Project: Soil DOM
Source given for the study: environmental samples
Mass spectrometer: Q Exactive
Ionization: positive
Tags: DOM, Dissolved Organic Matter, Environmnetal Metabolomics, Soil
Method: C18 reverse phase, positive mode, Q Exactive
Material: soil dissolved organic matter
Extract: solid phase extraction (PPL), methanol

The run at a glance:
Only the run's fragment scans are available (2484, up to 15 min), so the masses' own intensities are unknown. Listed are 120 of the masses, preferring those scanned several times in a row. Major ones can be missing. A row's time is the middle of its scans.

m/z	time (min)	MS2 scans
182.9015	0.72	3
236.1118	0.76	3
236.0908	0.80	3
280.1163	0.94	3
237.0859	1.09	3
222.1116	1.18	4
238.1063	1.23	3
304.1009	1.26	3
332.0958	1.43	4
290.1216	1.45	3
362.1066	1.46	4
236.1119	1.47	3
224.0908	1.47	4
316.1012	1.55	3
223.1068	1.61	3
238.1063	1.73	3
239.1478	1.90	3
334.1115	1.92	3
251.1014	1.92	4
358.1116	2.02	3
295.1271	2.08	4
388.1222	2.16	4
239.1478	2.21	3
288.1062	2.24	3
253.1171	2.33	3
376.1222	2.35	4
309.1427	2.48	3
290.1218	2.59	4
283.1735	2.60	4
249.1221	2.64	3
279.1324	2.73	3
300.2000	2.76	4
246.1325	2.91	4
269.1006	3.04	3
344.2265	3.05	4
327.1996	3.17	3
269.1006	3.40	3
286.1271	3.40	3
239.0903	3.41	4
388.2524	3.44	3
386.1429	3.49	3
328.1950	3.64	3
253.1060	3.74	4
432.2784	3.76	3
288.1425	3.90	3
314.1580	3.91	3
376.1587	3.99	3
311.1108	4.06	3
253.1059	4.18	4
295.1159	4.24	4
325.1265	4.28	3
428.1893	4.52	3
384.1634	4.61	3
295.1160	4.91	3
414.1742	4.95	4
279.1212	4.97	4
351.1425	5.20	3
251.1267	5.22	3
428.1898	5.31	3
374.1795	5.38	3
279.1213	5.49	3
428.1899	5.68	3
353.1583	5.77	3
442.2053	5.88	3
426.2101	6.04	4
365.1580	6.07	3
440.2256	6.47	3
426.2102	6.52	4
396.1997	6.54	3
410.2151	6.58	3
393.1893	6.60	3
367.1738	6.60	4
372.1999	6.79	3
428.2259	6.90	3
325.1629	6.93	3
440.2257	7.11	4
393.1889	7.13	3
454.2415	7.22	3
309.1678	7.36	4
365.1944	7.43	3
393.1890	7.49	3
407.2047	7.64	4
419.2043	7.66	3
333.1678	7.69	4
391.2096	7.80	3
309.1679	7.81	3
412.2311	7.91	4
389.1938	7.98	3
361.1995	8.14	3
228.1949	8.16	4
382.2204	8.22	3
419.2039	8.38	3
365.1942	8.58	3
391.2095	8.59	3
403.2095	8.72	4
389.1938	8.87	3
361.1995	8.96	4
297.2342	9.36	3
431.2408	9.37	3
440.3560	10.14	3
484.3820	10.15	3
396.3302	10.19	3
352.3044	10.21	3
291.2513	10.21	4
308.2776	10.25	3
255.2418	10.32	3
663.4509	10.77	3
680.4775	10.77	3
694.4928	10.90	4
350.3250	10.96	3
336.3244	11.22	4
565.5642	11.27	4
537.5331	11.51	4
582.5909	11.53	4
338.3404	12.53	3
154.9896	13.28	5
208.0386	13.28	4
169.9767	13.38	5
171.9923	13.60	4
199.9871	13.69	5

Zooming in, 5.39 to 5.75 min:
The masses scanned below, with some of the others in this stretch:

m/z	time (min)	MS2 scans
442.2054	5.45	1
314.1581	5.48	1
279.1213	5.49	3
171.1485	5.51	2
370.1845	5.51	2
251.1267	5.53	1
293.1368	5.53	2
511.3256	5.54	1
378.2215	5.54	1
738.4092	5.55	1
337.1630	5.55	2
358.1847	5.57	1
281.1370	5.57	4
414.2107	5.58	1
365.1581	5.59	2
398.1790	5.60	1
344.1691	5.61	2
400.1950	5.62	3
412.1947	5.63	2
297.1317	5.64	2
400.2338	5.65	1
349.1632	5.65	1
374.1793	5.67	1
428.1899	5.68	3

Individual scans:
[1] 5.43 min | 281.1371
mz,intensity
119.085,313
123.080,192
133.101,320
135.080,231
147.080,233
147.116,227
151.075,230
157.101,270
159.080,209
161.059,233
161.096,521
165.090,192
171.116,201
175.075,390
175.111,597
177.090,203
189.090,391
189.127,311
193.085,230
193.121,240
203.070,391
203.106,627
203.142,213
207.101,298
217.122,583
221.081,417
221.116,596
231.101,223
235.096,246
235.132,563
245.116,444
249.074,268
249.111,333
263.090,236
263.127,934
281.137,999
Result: Composition C15H21O5+; not identified further.
Peaks: 281.137 = precursor; 263.127 = C15H19O4+ loss of H2O; 249.111 = C14H17O4+ loss of CH4O; 245.116 = C15H17O3+ loss of 2 H2O; 235.132 = C14H19O3+ loss of CH2O2; 235.096 = C13H15O4+ loss of C2H6O; 231.101 = C14H15O3+; 221.116 = C13H17O3+ loss of C2H4O2; 221.081 = C12H13O4+ loss of C3H8O; 217.122 = C14H17O2+ loss of CH2O2 + H2O; 207.101 = C12H15O3+ loss of C3H6O2; 203.142 = C14H19O+ loss of CH2O4; 203.106 = C13H15O2+ loss of C2H6O3; 203.070 = C12H11O3+; 193.121 = C12H17O2+ loss of C3H4O3; 193.085 = C11H13O3+ loss of C4H8O2; 189.127 = C13H17O+ loss of C2H4O4; 189.090 = C12H13O2+ loss of C3H8O3; 177.090 = C11H13O2+; 175.111 = C12H15O+; 175.075 = C11H11O2+; 171.116 = C13H15+; 165.090 = C10H13O2+; 161.096 = C11H13O+; 161.059 = C10H9O2+; 159.080 = C11H11O+; 157.101 = C12H13+; 151.075 = C9H11O2+; 147.116 = C11H15+; 147.080 = C10H11O+; 135.080 = C9H11O+; 133.101 = C10H13+; 123.080 = C8H11O+; 119.085 = C9H11+

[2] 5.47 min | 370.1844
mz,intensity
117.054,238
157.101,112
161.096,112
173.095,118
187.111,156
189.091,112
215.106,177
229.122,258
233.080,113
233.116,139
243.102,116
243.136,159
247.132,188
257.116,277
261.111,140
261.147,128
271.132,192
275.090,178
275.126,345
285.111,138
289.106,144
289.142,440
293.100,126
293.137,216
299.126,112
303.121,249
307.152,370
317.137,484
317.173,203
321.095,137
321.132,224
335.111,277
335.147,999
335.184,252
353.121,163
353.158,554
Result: Ion C18H28NO7+, likely [M+NH4]+ of C18H24O7; structure open.
Peaks: 353.158 = C18H25O7+ loss of NH3; 335.147 = C18H23O6+ loss of H2O + NH3; 321.132 = C17H21O6+; 317.137 = C18H21O5+ loss of 2 H2O + NH3; 307.152 = C17H23O5+ loss of CH5NO2; 303.121 = C17H19O5+; 299.126 = C18H19O4+; 293.137 = C16H21O5+ loss of C2H7NO2; 293.100 = C15H17O6+; 289.142 = C17H21O4+; 289.106 = C16H17O5+; 285.111 = C17H17O4+; 275.126 = C16H19O4+; 275.090 = C15H15O5+; 271.132 = C17H19O3+; 261.147 = C16H21O3+; 261.111 = C15H17O4+; 257.116 = C16H17O3+; 247.132 = C15H19O3+; 243.136 = C16H19O2+; 233.116 = C14H17O3+; 229.122 = C15H17O2+; 189.091 = C12H13O2+; 187.111 = C13H15O+; 173.095 = C12H13O+; 161.096 = C11H13O+; 157.101 = C12H13+; 117.054 = C5H9O3+

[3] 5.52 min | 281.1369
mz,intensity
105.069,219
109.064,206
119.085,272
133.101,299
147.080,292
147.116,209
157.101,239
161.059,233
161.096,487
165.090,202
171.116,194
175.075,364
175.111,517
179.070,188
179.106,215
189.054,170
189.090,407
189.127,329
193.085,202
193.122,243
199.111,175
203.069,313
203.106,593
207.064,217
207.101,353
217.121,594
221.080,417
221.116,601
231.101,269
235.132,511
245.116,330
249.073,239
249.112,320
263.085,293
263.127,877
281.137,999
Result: Composition C15H21O5+; not identified further.
Peaks: 281.137 = precursor; 263.127 = C15H19O4+ loss of H2O; 245.116 = C15H17O3+ loss of 2 H2O; 235.132 = C14H19O3+ loss of CH2O2; 231.101 = C14H15O3+; 221.116 = C13H17O3+ loss of C2H4O2; 221.080 = C12H13O4+ loss of C3H8O; 217.121 = C14H17O2+ loss of CH2O2 + H2O; 207.101 = C12H15O3+ loss of C3H6O2; 207.064 = C11H11O4+ loss of C4H10O; 203.106 = C13H15O2+ loss of C2H6O3; 203.069 = C12H11O3+; 199.111 = C14H15O+; 193.122 = C12H17O2+ loss of C3H4O3; 193.085 = C11H13O3+ loss of C4H8O2; 189.127 = C13H17O+ loss of C2H4O4; 189.090 = C12H13O2+ loss of C3H8O3; 179.106 = C11H15O2+; 179.070 = C10H11O3+; 175.111 = C12H15O+; 175.075 = C11H11O2+; 171.116 = C13H15+; 165.090 = C10H13O2+; 161.096 = C11H13O+; 161.059 = C10H9O2+; 157.101 = C12H13+; 147.116 = C11H15+; 147.080 = C10H11O+; 133.101 = C10H13+; 119.085 = C9H11+; 109.064 = C7H9O+; 105.069 = C8H9+

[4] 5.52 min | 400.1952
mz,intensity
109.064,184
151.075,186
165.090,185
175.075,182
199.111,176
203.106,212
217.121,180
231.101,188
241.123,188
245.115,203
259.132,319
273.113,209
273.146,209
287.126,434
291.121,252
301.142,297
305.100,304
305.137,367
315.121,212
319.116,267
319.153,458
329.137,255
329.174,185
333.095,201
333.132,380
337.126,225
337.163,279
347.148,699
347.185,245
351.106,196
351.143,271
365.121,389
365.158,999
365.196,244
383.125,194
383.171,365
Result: Ion C19H30NO8+, likely [M+NH4]+ of C19H26O8; structure open.
Peaks: 365.158 = C19H25O7+ loss of H2O + NH3; 351.143 = C18H23O7+; 347.148 = C19H23O6+ loss of 2 H2O + NH3; 337.163 = C18H25O6+ loss of CH5NO2; 337.126 = C17H21O7+; 333.132 = C18H21O6+; 329.137 = C19H21O5+; 319.153 = C18H23O5+; 319.116 = C17H19O6+; 315.121 = C18H19O5+; 305.137 = C17H21O5+; 305.100 = C16H17O6+; 301.142 = C18H21O4+; 291.121 = C16H19O5+; 287.126 = C17H19O4+; 273.146 = C17H21O3+; 259.132 = C16H19O3+; 217.121 = C14H17O2+; 203.106 = C13H15O2+; 199.111 = C14H15O+; 175.075 = C11H11O2+; 165.090 = C10H13O2+; 151.075 = C9H11O2+; 109.064 = C7H9O+

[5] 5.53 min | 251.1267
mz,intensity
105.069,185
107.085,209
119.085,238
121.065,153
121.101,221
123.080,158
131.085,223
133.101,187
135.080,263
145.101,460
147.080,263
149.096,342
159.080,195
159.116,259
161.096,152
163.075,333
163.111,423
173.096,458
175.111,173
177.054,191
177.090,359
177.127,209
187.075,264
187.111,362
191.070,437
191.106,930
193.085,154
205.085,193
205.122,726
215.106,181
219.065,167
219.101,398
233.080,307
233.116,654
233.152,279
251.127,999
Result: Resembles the [M+H]+ spectrum of Terrecyclic Acid (C=C1C(=O)CC2C3CCC(C(=O)O)C12CC3(C)C, m/z 249.1485); the precursor differs by +O -CH2. That gives C14H18O4 ([M+H]+). The link is tentative.
Peaks: 251.127 = precursor; 233.116 = C14H17O3+ loss of H2O; 215.106 = C14H15O2+ loss of 2 H2O; 205.122 = C13H17O2+ loss of CH2O2; 193.085 = C11H13O3+ loss of C3H6O; 191.106 = C12H15O2+ loss of C2H4O2; 187.111 = C13H15O+ loss of CH2O2 + H2O; 177.127 = C12H17O+ loss of C2H2O3; 177.090 = C11H13O2+ loss of C3H6O2; 177.054 = C10H9O3+ loss of C4H10O; 175.111 = C12H15O+ loss of C2H4O3; 173.096 = C12H13O+ loss of C2H6O3; 163.111 = C11H15O+ loss of C3H4O3; 163.075 = C10H11O2+ loss of C4H8O2; 161.096 = C11H13O+ loss of C3H6O3; 159.116 = C12H15+ loss of C2H4O4; 159.080 = C11H11O+ loss of C3H8O3; 149.096 = C10H13O+; 147.080 = C10H11O+; 145.101 = C11H13+; 135.080 = C9H11O+; 133.101 = C10H13+; 131.085 = C10H11+; 123.080 = C8H11O+; 121.101 = C9H13+; 121.065 = C8H9O+; 119.085 = C9H11+; 107.085 = C8H11+; 105.069 = C8H9+

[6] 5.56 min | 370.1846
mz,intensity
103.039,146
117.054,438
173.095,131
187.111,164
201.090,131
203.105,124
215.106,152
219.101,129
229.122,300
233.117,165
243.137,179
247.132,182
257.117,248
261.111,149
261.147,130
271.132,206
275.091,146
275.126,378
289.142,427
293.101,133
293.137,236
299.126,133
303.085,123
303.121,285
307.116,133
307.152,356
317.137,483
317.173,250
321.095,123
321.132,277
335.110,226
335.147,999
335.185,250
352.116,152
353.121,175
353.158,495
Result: Ion C18H28NO7+, likely [M+NH4]+ of C18H24O7; structure open.
Peaks: 353.158 = C18H25O7+ loss of NH3; 335.147 = C18H23O6+ loss of H2O + NH3; 321.132 = C17H21O6+; 317.137 = C18H21O5+ loss of 2 H2O + NH3; 307.152 = C17H23O5+ loss of CH5NO2; 307.116 = C16H19O6+; 303.121 = C17H19O5+; 299.126 = C18H19O4+; 293.137 = C16H21O5+ loss of C2H7NO2; 293.101 = C15H17O6+; 289.142 = C17H21O4+; 275.126 = C16H19O4+; 275.091 = C15H15O5+; 271.132 = C17H19O3+; 261.147 = C16H21O3+; 261.111 = C15H17O4+; 257.117 = C16H17O3+; 247.132 = C15H19O3+; 243.137 = C16H19O2+; 233.117 = C14H17O3+; 229.122 = C15H17O2+; 219.101 = C13H15O3+; 203.105 = C13H15O2+; 201.090 = C13H13O2+; 187.111 = C13H15O+; 173.095 = C12H13O+; 117.054 = C5H9O3+; 103.039 = C4H7O3+

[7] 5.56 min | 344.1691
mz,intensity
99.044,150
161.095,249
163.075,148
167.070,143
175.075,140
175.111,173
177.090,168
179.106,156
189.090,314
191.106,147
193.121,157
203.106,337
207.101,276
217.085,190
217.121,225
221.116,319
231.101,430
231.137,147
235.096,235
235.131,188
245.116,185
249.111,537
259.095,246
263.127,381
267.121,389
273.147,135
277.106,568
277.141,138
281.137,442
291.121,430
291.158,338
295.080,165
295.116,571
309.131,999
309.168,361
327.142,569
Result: Ion C16H26NO7+, likely [M+NH4]+ of C16H22O7; structure open.
Peaks: 327.142 = C16H23O7+ loss of NH3; 309.131 = C16H21O6+ loss of H2O + NH3; 295.116 = C15H19O6+; 291.121 = C16H19O5+ loss of 2 H2O + NH3; 281.137 = C15H21O5+ loss of CH5NO2; 277.106 = C15H17O5+; 267.121 = C14H19O5+ loss of C2H7NO2; 263.127 = C15H19O4+; 259.095 = C15H15O4+; 249.111 = C14H17O4+; 245.116 = C15H17O3+; 235.131 = C14H19O3+; 235.096 = C13H15O4+; 231.137 = C15H19O2+; 231.101 = C14H15O3+; 221.116 = C13H17O3+; 217.121 = C14H17O2+; 217.085 = C13H13O3+; 207.101 = C12H15O3+; 203.106 = C13H15O2+; 193.121 = C12H17O2+; 191.106 = C12H15O2+; 189.090 = C12H13O2+; 179.106 = C11H15O2+; 177.090 = C11H13O2+; 175.111 = C12H15O+; 175.075 = C11H11O2+; 167.070 = C9H11O3+; 163.075 = C10H11O2+; 161.095 = C11H13O+; 99.044 = C5H7O2+

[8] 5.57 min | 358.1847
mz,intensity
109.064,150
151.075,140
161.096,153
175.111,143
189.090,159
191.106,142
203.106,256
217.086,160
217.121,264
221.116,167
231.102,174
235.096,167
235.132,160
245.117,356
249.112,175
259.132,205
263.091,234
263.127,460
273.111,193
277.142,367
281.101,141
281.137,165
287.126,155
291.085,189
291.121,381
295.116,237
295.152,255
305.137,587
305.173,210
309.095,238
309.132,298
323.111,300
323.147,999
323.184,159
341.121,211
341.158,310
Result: Ion C17H28NO7+, likely [M+NH4]+ of C17H24O7; structure open.
Peaks: 341.158 = C17H25O7+ loss of NH3; 323.147 = C17H23O6+ loss of H2O + NH3; 309.132 = C16H21O6+; 305.137 = C17H21O5+ loss of 2 H2O + NH3; 295.152 = C16H23O5+ loss of CH5NO2; 295.116 = C15H19O6+; 291.121 = C16H19O5+; 287.126 = C17H19O4+; 281.137 = C15H21O5+ loss of C2H7NO2; 281.101 = C14H17O6+; 277.142 = C16H21O4+; 273.111 = C16H17O4+; 263.127 = C15H19O4+; 263.091 = C14H15O5+; 259.132 = C16H19O3+; 249.112 = C14H17O4+; 245.117 = C15H17O3+; 235.132 = C14H19O3+; 231.102 = C14H15O3+; 221.116 = C13H17O3+; 217.121 = C14H17O2+; 191.106 = C12H15O2+; 189.090 = C12H13O2+; 175.111 = C12H15O+; 161.096 = C11H13O+; 151.075 = C9H11O2+; 109.064 = C7H9O+

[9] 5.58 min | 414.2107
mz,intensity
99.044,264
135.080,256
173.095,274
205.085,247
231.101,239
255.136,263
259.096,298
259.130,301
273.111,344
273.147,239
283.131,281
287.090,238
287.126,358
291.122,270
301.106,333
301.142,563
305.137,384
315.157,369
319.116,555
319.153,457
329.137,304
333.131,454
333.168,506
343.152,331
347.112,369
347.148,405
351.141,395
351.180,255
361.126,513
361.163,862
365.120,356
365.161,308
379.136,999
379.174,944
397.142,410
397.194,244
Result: Ion C20H32NO8+, likely [M+NH4]+ of C20H28O8; structure open.
Peaks: 379.174 = C20H27O7+ loss of H2O + NH3; 361.163 = C20H25O6+ loss of 2 H2O + NH3; 351.180 = C19H27O6+ loss of CH5NO2; 351.141 = C18H23O7+; 347.148 = C19H23O6+; 343.152 = C20H23O5+; 333.168 = C19H25O5+; 333.131 = C18H21O6+; 329.137 = C19H21O5+; 319.153 = C18H23O5+; 319.116 = C17H19O6+; 315.157 = C19H23O4+; 305.137 = C17H21O5+; 301.142 = C18H21O4+; 301.106 = C17H17O5+; 287.126 = C17H19O4+; 283.131 = C18H19O3+; 273.147 = C17H21O3+; 255.136 = C17H19O2+; 205.085 = C12H13O3+; 173.095 = C12H13O+; 135.080 = C9H11O+; 99.044 = C5H7O2+

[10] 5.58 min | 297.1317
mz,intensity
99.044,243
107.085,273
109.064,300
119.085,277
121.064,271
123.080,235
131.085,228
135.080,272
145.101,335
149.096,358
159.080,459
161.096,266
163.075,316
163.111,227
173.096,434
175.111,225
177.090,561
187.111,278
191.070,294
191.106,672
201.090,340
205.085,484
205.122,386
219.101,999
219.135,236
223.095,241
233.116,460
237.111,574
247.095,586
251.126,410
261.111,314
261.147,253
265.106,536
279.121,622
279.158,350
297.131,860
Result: Ion C15H21O6+, likely [M+H]+ of C15H20O6; structure open.
Peaks: 297.131 = precursor; 279.121 = C15H19O5+ loss of H2O; 265.106 = C14H17O5+ loss of CH4O; 261.111 = C15H17O4+ loss of 2 H2O; 251.126 = C14H19O4+ loss of CH2O2; 247.095 = C14H15O4+; 237.111 = C13H17O4+ loss of C2H4O2; 233.116 = C14H17O3+ loss of CH2O2 + H2O; 223.095 = C12H15O4+ loss of C3H6O2; 219.101 = C13H15O3+ loss of C2H6O3; 205.122 = C13H17O2+ loss of C2H4O4; 205.085 = C12H13O3+ loss of C3H8O3; 201.090 = C13H13O2+; 191.106 = C12H15O2+; 191.070 = C11H11O3+; 187.111 = C13H15O+; 177.090 = C11H13O2+; 175.111 = C12H15O+; 173.096 = C12H13O+; 163.111 = C11H15O+; 163.075 = C10H11O2+; 161.096 = C11H13O+; 159.080 = C11H11O+; 149.096 = C10H13O+; 145.101 = C11H13+; 135.080 = C9H11O+; 131.085 = C10H11+; 123.080 = C8H11O+; 121.064 = C8H9O+; 119.085 = C9H11+; 109.064 = C7H9O+; 107.085 = C8H11+; 99.044 = C5H7O2+

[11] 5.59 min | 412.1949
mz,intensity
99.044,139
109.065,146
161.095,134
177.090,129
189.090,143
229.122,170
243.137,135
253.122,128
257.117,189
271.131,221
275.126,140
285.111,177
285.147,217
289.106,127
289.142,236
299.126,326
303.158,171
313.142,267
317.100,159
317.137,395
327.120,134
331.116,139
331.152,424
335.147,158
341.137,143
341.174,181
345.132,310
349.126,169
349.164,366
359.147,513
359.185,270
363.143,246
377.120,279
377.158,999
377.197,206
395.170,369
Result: Ion C20H30NO8+, likely [M+NH4]+ of C20H26O8; structure open.
Peaks: 377.158 = C20H25O7+ loss of H2O + NH3; 363.143 = C19H23O7+; 359.147 = C20H23O6+ loss of 2 H2O + NH3; 349.164 = C19H25O6+ loss of CH5NO2; 349.126 = C18H21O7+; 345.132 = C19H21O6+; 341.137 = C20H21O5+; 335.147 = C18H23O6+ loss of C2H7NO2; 331.152 = C19H23O5+; 331.116 = C18H19O6+; 317.137 = C18H21O5+; 317.100 = C17H17O6+; 313.142 = C19H21O4+; 303.158 = C18H23O4+; 299.126 = C18H19O4+; 289.142 = C17H21O4+; 285.147 = C18H21O3+; 285.111 = C17H17O4+; 275.126 = C16H19O4+; 271.131 = C17H19O3+; 253.122 = C17H17O2+; 243.137 = C16H19O2+; 229.122 = C15H17O2+; 189.090 = C12H13O2+; 177.090 = C11H13O2+; 161.095 = C11H13O+; 109.065 = C7H9O+; 99.044 = C5H7O2+

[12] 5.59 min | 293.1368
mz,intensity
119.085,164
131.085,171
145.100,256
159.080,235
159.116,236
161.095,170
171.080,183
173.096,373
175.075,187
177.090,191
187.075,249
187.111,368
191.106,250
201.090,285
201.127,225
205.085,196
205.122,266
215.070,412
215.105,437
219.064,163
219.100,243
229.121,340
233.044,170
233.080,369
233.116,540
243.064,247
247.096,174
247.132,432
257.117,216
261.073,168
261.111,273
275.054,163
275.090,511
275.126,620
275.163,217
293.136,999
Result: Composition C16H21O5+; not identified further.
Peaks: 293.136 = precursor; 275.126 = C16H19O4+ loss of H2O; 261.111 = C15H17O4+ loss of CH4O; 257.117 = C16H17O3+ loss of 2 H2O; 247.132 = C15H19O3+ loss of CH2O2; 247.096 = C14H15O4+ loss of C2H6O; 233.116 = C14H17O3+ loss of C2H4O2; 233.080 = C13H13O4+ loss of C3H8O; 229.121 = C15H17O2+ loss of CH2O2 + H2O; 219.100 = C13H15O3+ loss of C3H6O2; 219.064 = C12H11O4+ loss of C4H10O; 215.105 = C14H15O2+ loss of C2H6O3; 215.070 = C13H11O3+; 205.122 = C13H17O2+ loss of C3H4O3; 205.085 = C12H13O3+ loss of C4H8O2; 201.127 = C14H17O+ loss of C2H4O4; 201.090 = C13H13O2+ loss of C3H8O3; 191.106 = C12H15O2+; 187.111 = C13H15O+; 187.075 = C12H11O2+; 177.090 = C11H13O2+; 175.075 = C11H11O2+; 173.096 = C12H13O+; 171.080 = C12H11O+; 161.095 = C11H13O+; 159.116 = C12H15+; 159.080 = C11H11O+; 145.100 = C11H13+; 131.085 = C10H11+; 119.085 = C9H11+

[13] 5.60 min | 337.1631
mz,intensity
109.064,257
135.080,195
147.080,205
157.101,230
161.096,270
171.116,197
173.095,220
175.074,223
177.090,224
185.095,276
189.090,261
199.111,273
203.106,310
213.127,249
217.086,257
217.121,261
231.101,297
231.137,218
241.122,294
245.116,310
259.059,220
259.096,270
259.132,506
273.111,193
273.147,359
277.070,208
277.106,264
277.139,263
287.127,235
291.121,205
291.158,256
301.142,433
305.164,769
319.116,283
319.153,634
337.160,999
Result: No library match. No confident formula. Losses from the precursor: H2O to 319.153, 2 H2O to 301.142, CH2O2 to 291.158, CH2O2 + H2O to 273.147. By mass alone: 171.116 C13H15+, 157.101 C12H13+, 135.080 C9H11O+, 109.064 C7H9O+.

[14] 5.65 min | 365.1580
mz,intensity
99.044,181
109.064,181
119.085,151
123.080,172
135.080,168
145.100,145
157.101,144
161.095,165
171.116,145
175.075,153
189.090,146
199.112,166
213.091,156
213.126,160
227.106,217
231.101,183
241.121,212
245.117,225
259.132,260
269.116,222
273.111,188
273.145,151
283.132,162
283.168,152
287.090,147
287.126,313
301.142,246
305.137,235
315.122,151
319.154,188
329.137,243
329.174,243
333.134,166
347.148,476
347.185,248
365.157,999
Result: Composition C19H25O7+; not identified further.
Peaks: 365.157 = precursor; 347.148 = C19H23O6+ loss of H2O; 329.137 = C19H21O5+ loss of 2 H2O; 319.154 = C18H23O5+ loss of CH2O2; 315.122 = C18H19O5+; 305.137 = C17H21O5+ loss of C2H4O2; 301.142 = C18H21O4+ loss of CH2O2 + H2O; 287.126 = C17H19O4+ loss of C2H6O3; 287.090 = C16H15O5+; 283.132 = C18H19O3+; 273.111 = C16H17O4+ loss of C3H8O3; 269.116 = C17H17O3+; 259.132 = C16H19O3+; 245.117 = C15H17O3+; 241.121 = C16H17O2+; 231.101 = C14H15O3+; 227.106 = C15H15O2+; 213.126 = C15H17O+; 199.112 = C14H15O+; 189.090 = C12H13O2+; 175.075 = C11H11O2+; 171.116 = C13H15+; 161.095 = C11H13O+; 157.101 = C12H13+; 145.100 = C11H13+; 135.080 = C9H11O+; 123.080 = C8H11O+; 119.085 = C9H11+; 109.064 = C7H9O+; 99.044 = C5H7O2+

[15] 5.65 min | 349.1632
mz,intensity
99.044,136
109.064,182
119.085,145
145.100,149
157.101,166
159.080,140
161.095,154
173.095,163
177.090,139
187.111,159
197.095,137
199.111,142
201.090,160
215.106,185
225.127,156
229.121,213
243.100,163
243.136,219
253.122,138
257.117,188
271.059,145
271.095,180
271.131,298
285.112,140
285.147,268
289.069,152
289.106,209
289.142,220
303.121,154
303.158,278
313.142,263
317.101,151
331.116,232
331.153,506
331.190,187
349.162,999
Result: Composition C19H25O6+; not identified further.
Peaks: 349.162 = precursor; 331.153 = C19H23O5+ loss of H2O; 313.142 = C19H21O4+ loss of 2 H2O; 303.158 = C18H23O4+ loss of CH2O2; 303.121 = C17H19O5+ loss of C2H6O; 289.142 = C17H21O4+ loss of C2H4O2; 289.106 = C16H17O5+ loss of C3H8O; 285.147 = C18H21O3+ loss of CH2O2 + H2O; 285.112 = C17H17O4+; 271.131 = C17H19O3+ loss of C2H6O3; 271.095 = C16H15O4+; 257.117 = C16H17O3+ loss of C3H8O3; 253.122 = C17H17O2+; 243.136 = C16H19O2+; 243.100 = C15H15O3+; 229.121 = C15H17O2+; 225.127 = C16H17O+; 215.106 = C14H15O2+; 201.090 = C13H13O2+; 199.111 = C14H15O+; 197.095 = C14H13O+; 187.111 = C13H15O+; 177.090 = C11H13O2+; 173.095 = C12H13O+; 161.095 = C11H13O+; 159.080 = C11H11O+; 157.101 = C12H13+; 145.100 = C11H13+; 119.085 = C9H11+; 109.064 = C7H9O+; 99.044 = C5H7O2+

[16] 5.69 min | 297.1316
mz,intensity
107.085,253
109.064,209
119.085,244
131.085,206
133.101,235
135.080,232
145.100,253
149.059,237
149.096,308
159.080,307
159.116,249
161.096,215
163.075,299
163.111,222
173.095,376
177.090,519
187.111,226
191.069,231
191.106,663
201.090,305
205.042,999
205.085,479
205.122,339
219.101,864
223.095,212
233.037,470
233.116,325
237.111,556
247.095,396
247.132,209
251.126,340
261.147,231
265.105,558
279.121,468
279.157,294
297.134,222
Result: Ion C15H21O6+, likely [M+H]+ of C15H20O6; structure open.
Peaks: 297.134 = precursor; 279.121 = C15H19O5+ loss of H2O; 265.105 = C14H17O5+ loss of CH4O; 251.126 = C14H19O4+ loss of CH2O2; 247.095 = C14H15O4+; 237.111 = C13H17O4+ loss of C2H4O2; 233.116 = C14H17O3+ loss of CH2O2 + H2O; 223.095 = C12H15O4+ loss of C3H6O2; 219.101 = C13H15O3+ loss of C2H6O3; 205.122 = C13H17O2+ loss of C2H4O4; 205.085 = C12H13O3+ loss of C3H8O3; 201.090 = C13H13O2+; 191.106 = C12H15O2+; 191.069 = C11H11O3+; 187.111 = C13H15O+; 177.090 = C11H13O2+; 173.095 = C12H13O+; 163.111 = C11H15O+; 163.075 = C10H11O2+; 161.096 = C11H13O+; 159.116 = C12H15+; 159.080 = C11H11O+; 149.096 = C10H13O+; 149.059 = C9H9O2+; 145.100 = C11H13+; 135.080 = C9H11O+; 133.101 = C10H13+; 131.085 = C10H11+; 119.085 = C9H11+; 109.064 = C7H9O+; 107.085 = C8H11+

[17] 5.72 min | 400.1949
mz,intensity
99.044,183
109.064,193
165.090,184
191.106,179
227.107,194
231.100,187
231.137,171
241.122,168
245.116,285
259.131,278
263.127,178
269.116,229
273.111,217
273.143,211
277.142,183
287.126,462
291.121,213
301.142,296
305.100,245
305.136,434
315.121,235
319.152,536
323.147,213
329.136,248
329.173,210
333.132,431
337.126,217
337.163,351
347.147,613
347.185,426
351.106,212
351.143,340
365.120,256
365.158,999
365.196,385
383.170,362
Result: Ion C19H30NO8+, likely [M+NH4]+ of C19H26O8; structure open.
Peaks: 365.158 = C19H25O7+ loss of H2O + NH3; 351.143 = C18H23O7+; 347.147 = C19H23O6+ loss of 2 H2O + NH3; 337.163 = C18H25O6+ loss of CH5NO2; 337.126 = C17H21O7+; 333.132 = C18H21O6+; 329.136 = C19H21O5+; 323.147 = C17H23O6+ loss of C2H7NO2; 319.152 = C18H23O5+; 315.121 = C18H19O5+; 305.136 = C17H21O5+; 305.100 = C16H17O6+; 301.142 = C18H21O4+; 291.121 = C16H19O5+; 287.126 = C17H19O4+; 277.142 = C16H21O4+; 273.111 = C16H17O4+; 269.116 = C17H17O3+; 263.127 = C15H19O4+; 259.131 = C16H19O3+; 241.122 = C16H17O2+; 231.137 = C15H19O2+; 191.106 = C12H15O2+; 165.090 = C10H13O2+; 109.064 = C7H9O+; 99.044 = C5H7O2+

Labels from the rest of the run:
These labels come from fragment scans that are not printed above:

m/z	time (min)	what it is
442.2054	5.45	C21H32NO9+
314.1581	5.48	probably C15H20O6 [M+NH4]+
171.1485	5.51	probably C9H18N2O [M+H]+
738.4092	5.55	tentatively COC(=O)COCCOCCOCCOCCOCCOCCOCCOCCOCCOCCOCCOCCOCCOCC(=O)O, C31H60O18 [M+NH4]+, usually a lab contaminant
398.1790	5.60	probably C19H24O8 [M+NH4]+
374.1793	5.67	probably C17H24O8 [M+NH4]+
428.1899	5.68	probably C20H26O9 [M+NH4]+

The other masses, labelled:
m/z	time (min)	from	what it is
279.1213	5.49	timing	probably [M+H-H2O]+ of the molecule that gives 314.1581 (C15H20O6)
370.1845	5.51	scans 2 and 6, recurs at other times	probably C18H24O7 [M+NH4]+ (perhaps background, or a peak's tail)
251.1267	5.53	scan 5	probably C14H18O4 [M+H]+
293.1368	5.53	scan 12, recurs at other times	C16H21O5+ (perhaps background, or a peak's tail)
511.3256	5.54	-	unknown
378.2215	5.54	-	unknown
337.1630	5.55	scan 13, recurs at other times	unknown (perhaps background, or a peak's tail)
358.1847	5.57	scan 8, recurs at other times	probably C17H24O7 [M+NH4]+ (perhaps background, or a peak's tail)
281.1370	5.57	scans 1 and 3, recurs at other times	C15H21O5+ (perhaps background, or a peak's tail)
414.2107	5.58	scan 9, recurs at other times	probably C20H28O8 [M+NH4]+ (perhaps background, or a peak's tail)
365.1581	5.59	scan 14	C19H25O7+
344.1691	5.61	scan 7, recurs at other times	probably C16H22O7 [M+NH4]+ (perhaps background, or a peak's tail)
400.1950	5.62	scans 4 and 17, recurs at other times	probably C19H26O8 [M+NH4]+ (perhaps background, or a peak's tail)
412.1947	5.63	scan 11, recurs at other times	probably C20H26O8 [M+NH4]+ (perhaps background, or a peak's tail)
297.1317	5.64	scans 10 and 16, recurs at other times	probably C15H20O6 [M+H]+ (perhaps background, or a peak's tail)
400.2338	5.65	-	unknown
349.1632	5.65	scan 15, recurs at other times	C19H25O6+ (perhaps background, or a peak's tail)

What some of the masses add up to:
- At 5.48 min, 2 masses probably come from one molecule, C15H20O6: 314.1581 [M+NH4]+ and 279.1213 [M+H-H2O]+.